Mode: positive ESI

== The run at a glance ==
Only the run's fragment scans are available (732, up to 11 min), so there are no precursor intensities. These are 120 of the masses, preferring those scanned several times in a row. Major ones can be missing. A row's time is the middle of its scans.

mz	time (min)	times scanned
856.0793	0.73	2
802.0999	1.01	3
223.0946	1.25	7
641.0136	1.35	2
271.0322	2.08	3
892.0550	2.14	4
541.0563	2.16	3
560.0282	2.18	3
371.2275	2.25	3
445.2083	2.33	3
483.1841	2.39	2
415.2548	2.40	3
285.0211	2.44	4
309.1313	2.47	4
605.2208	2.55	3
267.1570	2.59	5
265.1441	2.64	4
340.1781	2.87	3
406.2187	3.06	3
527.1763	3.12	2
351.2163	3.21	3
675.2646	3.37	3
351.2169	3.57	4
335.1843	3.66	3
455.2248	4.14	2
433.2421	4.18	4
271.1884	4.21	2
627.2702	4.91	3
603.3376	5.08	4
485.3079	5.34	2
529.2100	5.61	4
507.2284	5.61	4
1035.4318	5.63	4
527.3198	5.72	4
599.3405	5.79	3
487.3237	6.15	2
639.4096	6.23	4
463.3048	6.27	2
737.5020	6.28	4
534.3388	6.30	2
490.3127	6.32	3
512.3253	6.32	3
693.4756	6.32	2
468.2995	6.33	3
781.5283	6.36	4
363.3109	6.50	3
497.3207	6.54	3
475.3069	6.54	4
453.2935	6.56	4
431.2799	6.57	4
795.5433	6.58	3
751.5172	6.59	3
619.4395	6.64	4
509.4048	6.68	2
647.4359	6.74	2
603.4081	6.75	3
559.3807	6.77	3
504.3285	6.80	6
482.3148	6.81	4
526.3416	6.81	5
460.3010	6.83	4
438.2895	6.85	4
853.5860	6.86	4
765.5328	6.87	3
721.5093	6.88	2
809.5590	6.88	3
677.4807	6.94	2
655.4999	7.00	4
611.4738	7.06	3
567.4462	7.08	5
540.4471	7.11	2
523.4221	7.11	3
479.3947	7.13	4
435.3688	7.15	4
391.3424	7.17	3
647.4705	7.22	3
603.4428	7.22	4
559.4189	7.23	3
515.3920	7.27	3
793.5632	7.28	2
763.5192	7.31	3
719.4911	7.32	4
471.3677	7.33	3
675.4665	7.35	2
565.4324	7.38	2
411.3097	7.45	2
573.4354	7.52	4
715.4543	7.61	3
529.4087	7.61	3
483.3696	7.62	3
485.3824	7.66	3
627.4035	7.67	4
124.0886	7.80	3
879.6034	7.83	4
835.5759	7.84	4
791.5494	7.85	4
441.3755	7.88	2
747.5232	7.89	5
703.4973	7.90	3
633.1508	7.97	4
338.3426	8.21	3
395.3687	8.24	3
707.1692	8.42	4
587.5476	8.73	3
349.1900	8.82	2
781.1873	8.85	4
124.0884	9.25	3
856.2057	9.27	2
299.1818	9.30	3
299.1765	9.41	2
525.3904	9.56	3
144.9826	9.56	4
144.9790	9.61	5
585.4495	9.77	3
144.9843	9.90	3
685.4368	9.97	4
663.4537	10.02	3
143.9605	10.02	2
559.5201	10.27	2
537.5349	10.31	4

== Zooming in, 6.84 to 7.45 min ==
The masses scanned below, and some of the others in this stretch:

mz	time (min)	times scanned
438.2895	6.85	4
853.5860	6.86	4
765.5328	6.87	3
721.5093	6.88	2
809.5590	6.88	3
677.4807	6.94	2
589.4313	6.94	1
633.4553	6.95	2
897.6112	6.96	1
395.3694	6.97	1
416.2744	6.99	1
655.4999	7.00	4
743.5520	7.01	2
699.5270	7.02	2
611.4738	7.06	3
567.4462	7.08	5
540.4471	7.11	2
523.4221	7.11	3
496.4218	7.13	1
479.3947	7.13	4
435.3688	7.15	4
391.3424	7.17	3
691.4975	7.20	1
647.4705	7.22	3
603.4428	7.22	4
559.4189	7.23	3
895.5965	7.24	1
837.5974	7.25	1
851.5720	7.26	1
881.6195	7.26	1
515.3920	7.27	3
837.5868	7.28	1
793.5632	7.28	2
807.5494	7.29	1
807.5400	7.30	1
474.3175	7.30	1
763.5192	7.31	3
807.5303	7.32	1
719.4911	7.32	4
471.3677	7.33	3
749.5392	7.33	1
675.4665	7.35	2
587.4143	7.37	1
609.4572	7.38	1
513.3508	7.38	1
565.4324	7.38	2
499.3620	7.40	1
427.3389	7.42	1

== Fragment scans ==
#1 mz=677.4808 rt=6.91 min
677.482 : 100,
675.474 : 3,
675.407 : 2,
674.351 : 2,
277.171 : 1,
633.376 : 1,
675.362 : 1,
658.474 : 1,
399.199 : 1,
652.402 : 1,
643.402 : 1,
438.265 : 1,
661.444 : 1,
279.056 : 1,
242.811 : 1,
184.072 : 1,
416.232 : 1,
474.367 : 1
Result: Best ion formula, uncertain: C34H70NaO11+. Another ion of the same compound would help confirm this.

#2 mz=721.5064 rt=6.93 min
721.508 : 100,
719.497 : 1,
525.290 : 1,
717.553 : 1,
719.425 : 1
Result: Best ion formula, uncertain: C36H74NaO12+. Another ion of the same compound would help confirm this.

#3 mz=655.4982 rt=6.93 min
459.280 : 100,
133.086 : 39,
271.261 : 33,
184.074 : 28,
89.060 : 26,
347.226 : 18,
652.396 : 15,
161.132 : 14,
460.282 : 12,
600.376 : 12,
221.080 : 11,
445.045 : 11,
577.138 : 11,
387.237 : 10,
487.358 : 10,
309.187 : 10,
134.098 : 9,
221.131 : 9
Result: Best ion formula, uncertain: C34H71O11+.
Annotated peaks: 459.280 C20H43O11+; 221.131 C17H17+; 221.080 C12H13O4+; 161.132 C12H17+; 133.086 C6H13O3+; 89.060 C4H9O2+

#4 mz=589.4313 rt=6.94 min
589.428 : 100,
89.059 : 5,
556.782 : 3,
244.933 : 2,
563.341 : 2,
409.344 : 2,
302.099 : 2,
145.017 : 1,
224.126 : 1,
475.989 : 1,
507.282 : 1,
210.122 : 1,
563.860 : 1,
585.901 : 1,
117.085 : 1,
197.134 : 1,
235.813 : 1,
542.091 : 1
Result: Best ion formula, uncertain: C30H62NaO9+. Another ion of the same compound would help confirm this.

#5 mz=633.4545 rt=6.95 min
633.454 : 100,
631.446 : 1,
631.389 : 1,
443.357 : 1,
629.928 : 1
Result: Best ion formula, uncertain: C32H66NaO10+. Another ion of the same compound would help confirm this.

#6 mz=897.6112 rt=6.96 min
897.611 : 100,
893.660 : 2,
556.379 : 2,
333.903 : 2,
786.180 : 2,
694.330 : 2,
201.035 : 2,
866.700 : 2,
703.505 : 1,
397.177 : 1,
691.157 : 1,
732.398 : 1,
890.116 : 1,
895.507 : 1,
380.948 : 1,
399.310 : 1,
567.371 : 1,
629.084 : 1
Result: Best ion formula, uncertain: C44H90NaO16+. Another ion of the same compound would help confirm this.

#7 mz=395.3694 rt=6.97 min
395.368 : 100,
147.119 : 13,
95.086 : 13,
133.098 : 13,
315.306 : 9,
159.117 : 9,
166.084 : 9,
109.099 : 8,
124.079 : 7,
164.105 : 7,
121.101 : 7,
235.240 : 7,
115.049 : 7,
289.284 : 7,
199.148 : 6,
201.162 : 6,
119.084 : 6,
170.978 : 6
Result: Composition C29H47+; not identified further. A better scan would help confirm this.

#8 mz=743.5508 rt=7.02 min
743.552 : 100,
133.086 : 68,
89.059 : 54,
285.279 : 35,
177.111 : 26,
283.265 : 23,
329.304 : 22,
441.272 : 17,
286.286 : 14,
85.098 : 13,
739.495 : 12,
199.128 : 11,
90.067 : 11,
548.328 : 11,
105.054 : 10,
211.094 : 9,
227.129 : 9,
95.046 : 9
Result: Best ion formula, uncertain: C38H79O13+.

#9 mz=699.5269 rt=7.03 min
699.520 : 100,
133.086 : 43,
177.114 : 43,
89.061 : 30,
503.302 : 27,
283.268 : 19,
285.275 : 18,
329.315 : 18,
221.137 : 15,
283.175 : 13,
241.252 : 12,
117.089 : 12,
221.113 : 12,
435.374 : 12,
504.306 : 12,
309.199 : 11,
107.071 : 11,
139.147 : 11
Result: Best ion formula, uncertain: C36H75O12+. A better scan would help confirm this.

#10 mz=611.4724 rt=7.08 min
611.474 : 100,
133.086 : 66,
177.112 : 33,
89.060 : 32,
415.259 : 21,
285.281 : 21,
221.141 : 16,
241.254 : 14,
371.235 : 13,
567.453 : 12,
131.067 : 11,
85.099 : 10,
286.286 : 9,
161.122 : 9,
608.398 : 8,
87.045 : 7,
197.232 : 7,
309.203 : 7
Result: Best ion formula, uncertain: C32H67O10+. A better scan would help confirm this.

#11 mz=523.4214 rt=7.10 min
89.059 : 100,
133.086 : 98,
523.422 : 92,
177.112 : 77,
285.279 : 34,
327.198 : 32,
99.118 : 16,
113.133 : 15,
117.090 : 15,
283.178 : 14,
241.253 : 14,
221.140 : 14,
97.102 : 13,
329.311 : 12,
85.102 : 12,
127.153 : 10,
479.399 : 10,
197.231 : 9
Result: C28H59O8+; most likely C28H58O8 as [M+H]+. No structure assigned. A better scan would help confirm this.
Annotated peaks: 523.422 C28H59O8+ precursor; 285.279 C18H37O2+; 117.090 C6H13O2+; 113.133 C8H17+; 97.102 C7H13+; 85.102 C6H13+
Chance of each structure for C28H58O8 [M+H]+: 0.31 CCCCCCCCCCCCCCOCCOCCOCCOCCOCCOCCOCCO; 0.69 other

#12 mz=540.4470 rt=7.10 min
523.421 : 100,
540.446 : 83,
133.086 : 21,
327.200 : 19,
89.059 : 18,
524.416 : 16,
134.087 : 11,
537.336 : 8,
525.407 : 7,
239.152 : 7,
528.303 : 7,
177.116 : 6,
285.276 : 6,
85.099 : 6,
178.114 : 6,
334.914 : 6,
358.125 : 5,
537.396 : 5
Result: Elutes with scan 11, and together they fit one molecule, C28H58O8, as [M+H]+ there and [M+NH4]+ here. So this ion is probably C28H62NO8+.
Annotated peaks: 540.446 C28H62NO8+ precursor; 524.416 C27H58NO8+; 523.421 C28H59O8+; 327.200 C14H31O8+
Chance of each structure for C28H58O8 [M+NH4]+: 0.38 CCCCCCCCCCCCCCOCCOCCOCCOCCOCCOCCOCCO; 0.62 other

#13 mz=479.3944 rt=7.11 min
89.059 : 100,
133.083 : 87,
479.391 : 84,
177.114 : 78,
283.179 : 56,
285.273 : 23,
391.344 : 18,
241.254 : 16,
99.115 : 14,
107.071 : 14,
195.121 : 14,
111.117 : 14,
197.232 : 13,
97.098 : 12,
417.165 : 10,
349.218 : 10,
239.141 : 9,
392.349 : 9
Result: Best ion formula, uncertain: C26H55O7+. A better scan would help confirm this.

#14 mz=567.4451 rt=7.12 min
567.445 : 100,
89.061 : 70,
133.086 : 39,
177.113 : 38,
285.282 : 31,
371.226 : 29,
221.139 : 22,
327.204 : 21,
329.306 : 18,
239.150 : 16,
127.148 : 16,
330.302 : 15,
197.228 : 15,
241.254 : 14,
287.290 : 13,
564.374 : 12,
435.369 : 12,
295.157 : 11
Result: Best ion formula, uncertain: C30H63O9+. A better scan would help confirm this.

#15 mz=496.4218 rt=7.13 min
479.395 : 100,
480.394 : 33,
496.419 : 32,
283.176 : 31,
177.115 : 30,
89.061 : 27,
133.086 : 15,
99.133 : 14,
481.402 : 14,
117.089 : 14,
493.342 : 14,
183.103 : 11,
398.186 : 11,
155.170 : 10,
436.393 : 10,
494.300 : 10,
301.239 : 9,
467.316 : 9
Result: Best ion formula, uncertain: C26H58NO7+.

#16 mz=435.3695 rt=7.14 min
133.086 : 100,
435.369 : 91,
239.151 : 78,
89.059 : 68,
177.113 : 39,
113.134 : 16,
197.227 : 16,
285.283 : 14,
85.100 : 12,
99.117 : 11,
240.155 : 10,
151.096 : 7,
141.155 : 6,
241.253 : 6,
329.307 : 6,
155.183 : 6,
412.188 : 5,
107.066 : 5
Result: C24H51O6+; most likely C24H50O6 as [M+H]+. No structure assigned. A better scan would help confirm this.
Annotated peaks: 435.369 C24H51O6+ precursor; 241.253 C16H33O+; 197.227 C14H29+; 151.096 C6H15O4+; 99.117 C7H15+
Chance of each structure for C24H50O6 [M+H]+: 0.34 CCCCCCCCCCCCCCOCCOCCOCCOCCOCCO; 0.17 CCCCCCCCOCCOCCOCCOCCOCCOCCCCCC; 0.04 CCCCCCCCCCOCCOCCOCCOCCOCCOCCCC; 0.04 CCCCCCCOCCOCCOCCOCCOCCOCCCCCCC; 0.41 other

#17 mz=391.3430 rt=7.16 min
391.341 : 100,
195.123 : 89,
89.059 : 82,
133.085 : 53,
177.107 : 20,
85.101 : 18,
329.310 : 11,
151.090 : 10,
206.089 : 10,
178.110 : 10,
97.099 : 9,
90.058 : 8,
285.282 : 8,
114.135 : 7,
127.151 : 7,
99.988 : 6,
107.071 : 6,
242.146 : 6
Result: C22H47O5+; most likely C22H46O5 as [M+H]+. No structure assigned. A better scan would help confirm this.
Annotated peaks: 391.341 C22H47O5+ precursor; 195.123 C8H19O5+; 107.071 C4H11O3+; 85.101 C6H13+
Chance of each structure for C22H46O5 [M+H]+: 0.27 2-[2-[2-(2-tetradecoxyethoxy)ethoxy]ethoxy]ethanol, CCCCCCCCCCCCCCOCCOCCOCCOCCO; 0.05 2-[2-[2-(2-tetradecan-6-yloxyethoxy)ethoxy]ethoxy]ethanol, CCCCCCCCC(CCCCC)OCCOCCOCCOCCO; 0.05 1-[2-[2-[2-(2-hexoxyethoxy)ethoxy]ethoxy]ethoxy]octane, CCCCCCCCOCCOCCOCCOCCOCCCCCC; 0.04 1-[2-[2-[2-(2-heptoxyethoxy)ethoxy]ethoxy]ethoxy]heptane, CCCCCCCOCCOCCOCCOCCOCCCCCCC; 0.03 2-[2-[2-(2-tetradecan-4-yloxyethoxy)ethoxy]ethoxy]ethanol, CCCCCCCCCCC(CCC)OCCOCCOCCOCCO; 0.56 other

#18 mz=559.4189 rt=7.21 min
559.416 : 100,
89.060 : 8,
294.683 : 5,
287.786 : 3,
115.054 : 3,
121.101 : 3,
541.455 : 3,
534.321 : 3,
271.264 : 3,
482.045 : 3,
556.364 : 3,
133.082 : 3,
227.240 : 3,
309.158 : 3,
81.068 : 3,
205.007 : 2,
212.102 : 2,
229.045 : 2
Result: Best ion formula, uncertain: C29H60NaO8+. A better scan would help confirm this.

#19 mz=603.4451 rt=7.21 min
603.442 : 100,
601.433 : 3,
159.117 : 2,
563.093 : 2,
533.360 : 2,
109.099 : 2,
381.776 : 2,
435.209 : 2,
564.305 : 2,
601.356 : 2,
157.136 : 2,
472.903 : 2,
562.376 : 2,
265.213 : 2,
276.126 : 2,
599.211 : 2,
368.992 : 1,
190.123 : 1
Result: Best ion formula, uncertain: C31H64NaO9+. Another ion of the same compound would help confirm this.

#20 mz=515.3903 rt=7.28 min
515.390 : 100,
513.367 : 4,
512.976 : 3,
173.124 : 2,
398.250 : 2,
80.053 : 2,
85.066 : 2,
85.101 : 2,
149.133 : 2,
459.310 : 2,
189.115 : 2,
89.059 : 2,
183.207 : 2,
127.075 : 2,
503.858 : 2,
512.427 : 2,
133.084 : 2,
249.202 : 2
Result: Best ion formula, uncertain: C27H56NaO7+. A better scan would help confirm this.

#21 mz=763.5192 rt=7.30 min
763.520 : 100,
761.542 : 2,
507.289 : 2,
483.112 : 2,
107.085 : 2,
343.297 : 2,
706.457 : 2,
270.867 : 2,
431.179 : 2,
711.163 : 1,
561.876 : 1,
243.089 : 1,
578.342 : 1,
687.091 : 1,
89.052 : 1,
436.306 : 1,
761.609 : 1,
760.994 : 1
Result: Composition C38H76NaO13+; not identified further. Another ion of the same compound would help confirm this.

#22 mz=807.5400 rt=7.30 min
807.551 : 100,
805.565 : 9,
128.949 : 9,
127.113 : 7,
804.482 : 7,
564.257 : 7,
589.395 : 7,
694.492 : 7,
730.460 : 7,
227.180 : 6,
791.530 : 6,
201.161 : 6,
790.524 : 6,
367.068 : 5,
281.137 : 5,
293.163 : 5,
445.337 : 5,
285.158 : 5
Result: Best ion formula, uncertain: C40H80NaO14+. Another ion of the same compound would help confirm this.

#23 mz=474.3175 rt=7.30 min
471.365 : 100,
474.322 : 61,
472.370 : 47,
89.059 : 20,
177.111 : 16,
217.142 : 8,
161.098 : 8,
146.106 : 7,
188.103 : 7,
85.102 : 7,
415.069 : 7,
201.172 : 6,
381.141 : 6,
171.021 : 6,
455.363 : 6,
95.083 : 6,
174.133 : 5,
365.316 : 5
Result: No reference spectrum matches. No formula scored well. Low-mass fragments fit 89.059 C4H9O2+, 85.102 C6H13+.

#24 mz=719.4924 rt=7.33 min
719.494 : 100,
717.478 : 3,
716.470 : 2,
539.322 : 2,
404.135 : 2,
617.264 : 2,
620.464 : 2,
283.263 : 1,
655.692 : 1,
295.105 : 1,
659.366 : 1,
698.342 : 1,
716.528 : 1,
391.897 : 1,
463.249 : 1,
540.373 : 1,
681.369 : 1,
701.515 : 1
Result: Best ion formula, uncertain: C36H72NaO12+. A better scan would help confirm this.

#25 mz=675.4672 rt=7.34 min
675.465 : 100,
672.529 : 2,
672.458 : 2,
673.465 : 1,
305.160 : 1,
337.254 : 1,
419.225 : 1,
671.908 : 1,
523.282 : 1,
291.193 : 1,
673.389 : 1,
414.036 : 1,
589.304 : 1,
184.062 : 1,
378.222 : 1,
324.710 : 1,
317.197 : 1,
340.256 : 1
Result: Best ion formula, uncertain: C34H68NaO11+. A better scan would help confirm this.

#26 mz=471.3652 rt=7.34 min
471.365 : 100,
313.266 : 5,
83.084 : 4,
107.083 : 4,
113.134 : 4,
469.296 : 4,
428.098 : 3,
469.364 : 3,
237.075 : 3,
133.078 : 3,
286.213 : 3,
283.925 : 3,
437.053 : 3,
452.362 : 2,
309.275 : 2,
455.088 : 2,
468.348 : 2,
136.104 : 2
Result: Best ion formula, uncertain: C27H51O6+. A better scan would help confirm this.

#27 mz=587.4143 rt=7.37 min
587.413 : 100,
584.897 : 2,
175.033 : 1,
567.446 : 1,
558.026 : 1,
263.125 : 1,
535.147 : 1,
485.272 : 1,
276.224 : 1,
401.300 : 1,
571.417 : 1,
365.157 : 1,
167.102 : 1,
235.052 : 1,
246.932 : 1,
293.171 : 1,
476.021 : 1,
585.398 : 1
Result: Best ion formula, uncertain: C30H60NaO9+. A better scan would help confirm this.

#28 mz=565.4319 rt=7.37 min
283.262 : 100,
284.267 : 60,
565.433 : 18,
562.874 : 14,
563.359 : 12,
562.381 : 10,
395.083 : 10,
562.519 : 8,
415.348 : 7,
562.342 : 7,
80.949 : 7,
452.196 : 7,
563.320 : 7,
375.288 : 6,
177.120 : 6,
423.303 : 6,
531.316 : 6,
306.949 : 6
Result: Best ion formula, uncertain: C30H61O9+. A better scan would help confirm this.
Annotated peaks: 565.433 C30H61O9+ precursor; 283.262 C18H35O2+

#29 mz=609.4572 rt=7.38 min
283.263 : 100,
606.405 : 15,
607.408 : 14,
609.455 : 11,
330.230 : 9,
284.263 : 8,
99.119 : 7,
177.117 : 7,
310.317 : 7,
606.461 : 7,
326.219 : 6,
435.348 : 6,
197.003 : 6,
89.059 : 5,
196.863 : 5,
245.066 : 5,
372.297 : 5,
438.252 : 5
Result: Best ion formula, uncertain: C32H65O10+.
Annotated peaks: 609.455 C32H65O10+ precursor; 283.263 C18H35O2+; 245.066 C10H13O7+; 89.059 C4H9O2+
Chance of each structure for C32H64O10 [M+H]+: 0.19 CCCCCCCCCCCCCCCC(=O)OCCOCCOCCOCCOCCOCCOCCOCCO; 0.81 other

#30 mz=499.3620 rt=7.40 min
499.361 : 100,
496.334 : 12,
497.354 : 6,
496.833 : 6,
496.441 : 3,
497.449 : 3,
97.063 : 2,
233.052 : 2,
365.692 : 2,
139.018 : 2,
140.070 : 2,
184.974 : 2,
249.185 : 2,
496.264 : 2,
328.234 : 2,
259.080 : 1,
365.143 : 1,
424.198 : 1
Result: Best ion formula, uncertain: C26H52NaO7+. Another ion of the same compound would help confirm this.

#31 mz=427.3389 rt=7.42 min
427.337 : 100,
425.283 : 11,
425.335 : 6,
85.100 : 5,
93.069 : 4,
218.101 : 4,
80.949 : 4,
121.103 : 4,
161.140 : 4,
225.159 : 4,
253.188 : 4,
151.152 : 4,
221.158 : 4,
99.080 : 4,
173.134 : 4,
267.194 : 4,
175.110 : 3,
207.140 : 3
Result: Best ion formula, uncertain: C23H48NaO5+. Another ion of the same compound would help confirm this.

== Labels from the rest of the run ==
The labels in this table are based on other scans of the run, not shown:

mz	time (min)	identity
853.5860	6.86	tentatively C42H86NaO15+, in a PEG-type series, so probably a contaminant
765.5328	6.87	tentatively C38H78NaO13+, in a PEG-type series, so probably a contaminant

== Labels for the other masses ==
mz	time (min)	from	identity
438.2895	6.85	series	likely a PEG-type polymer or detergent, in a series 44.026 Da apart in neutral mass
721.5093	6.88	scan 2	tentatively C36H74NaO12+, in a PEG-type series, so probably a contaminant
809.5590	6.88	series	likely a PEG-type polymer or detergent, in a series 44.026 Da apart in neutral mass
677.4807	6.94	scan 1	tentatively C34H70NaO11+, in a PEG-type series, so probably a contaminant
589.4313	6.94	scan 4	tentatively C30H62NaO9+, in a PEG-type series, so probably a contaminant
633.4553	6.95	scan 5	tentatively C32H66NaO10+, in a PEG-type series, so probably a contaminant
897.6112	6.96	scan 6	tentatively C44H90NaO16+, in a PEG-type series, so probably a contaminant
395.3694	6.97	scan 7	probably C29H47+
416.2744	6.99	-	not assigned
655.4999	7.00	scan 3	tentatively C34H71O11+, in a PEG-type series, so probably a contaminant
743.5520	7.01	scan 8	tentatively C38H79O13+, in a PEG-type series, so probably a contaminant
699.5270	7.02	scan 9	tentatively C36H75O12+, in a PEG-type series, so probably a contaminant
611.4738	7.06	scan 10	tentatively C32H67O10+, in a PEG-type series, so probably a contaminant
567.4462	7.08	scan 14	tentatively C30H63O9+, in a PEG-type series, so probably a contaminant
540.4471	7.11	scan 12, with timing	probably [M+NH4]+ of the molecule that gives 523.4221 (C28H58O8), in a PEG-type series, so probably a contaminant
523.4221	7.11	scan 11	probably C28H58O8 [M+H]+, in a PEG-type series, so probably a contaminant
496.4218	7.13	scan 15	tentatively C26H58NO7+
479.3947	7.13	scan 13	tentatively C26H55O7+, in a PEG-type series, so probably a contaminant
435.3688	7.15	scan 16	probably C24H50O6 [M+H]+, in a PEG-type series, so probably a contaminant
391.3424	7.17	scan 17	probably C22H46O5 [M+H]+, in a PEG-type series, so probably a contaminant
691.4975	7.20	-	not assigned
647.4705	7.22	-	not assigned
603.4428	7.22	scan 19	tentatively C31H64NaO9+
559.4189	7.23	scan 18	tentatively C29H60NaO8+
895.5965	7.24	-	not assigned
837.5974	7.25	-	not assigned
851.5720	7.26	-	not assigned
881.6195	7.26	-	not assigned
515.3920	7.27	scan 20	tentatively C27H56NaO7+
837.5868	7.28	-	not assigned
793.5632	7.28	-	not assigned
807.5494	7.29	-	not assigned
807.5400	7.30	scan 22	tentatively C40H80NaO14+
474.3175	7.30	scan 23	not assigned
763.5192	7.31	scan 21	probably C38H76NaO13+
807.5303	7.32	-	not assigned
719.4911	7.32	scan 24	tentatively C36H72NaO12+
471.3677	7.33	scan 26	tentatively C27H51O6+
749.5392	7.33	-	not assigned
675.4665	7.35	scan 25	tentatively C34H68NaO11+
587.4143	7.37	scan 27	tentatively C30H60NaO9+
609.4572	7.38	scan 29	tentatively C32H65O10+
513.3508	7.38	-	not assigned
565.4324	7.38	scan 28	tentatively C30H61O9+
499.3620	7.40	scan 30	tentatively C26H52NaO7+
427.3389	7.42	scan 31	tentatively C23H48NaO5+

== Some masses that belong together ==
- At 7.11 min, 2 masses probably come from one molecule, C28H58O8, in a PEG-type series, so probably a contaminant: 523.4221 [M+H]+ and 540.4471 [M+NH4]+.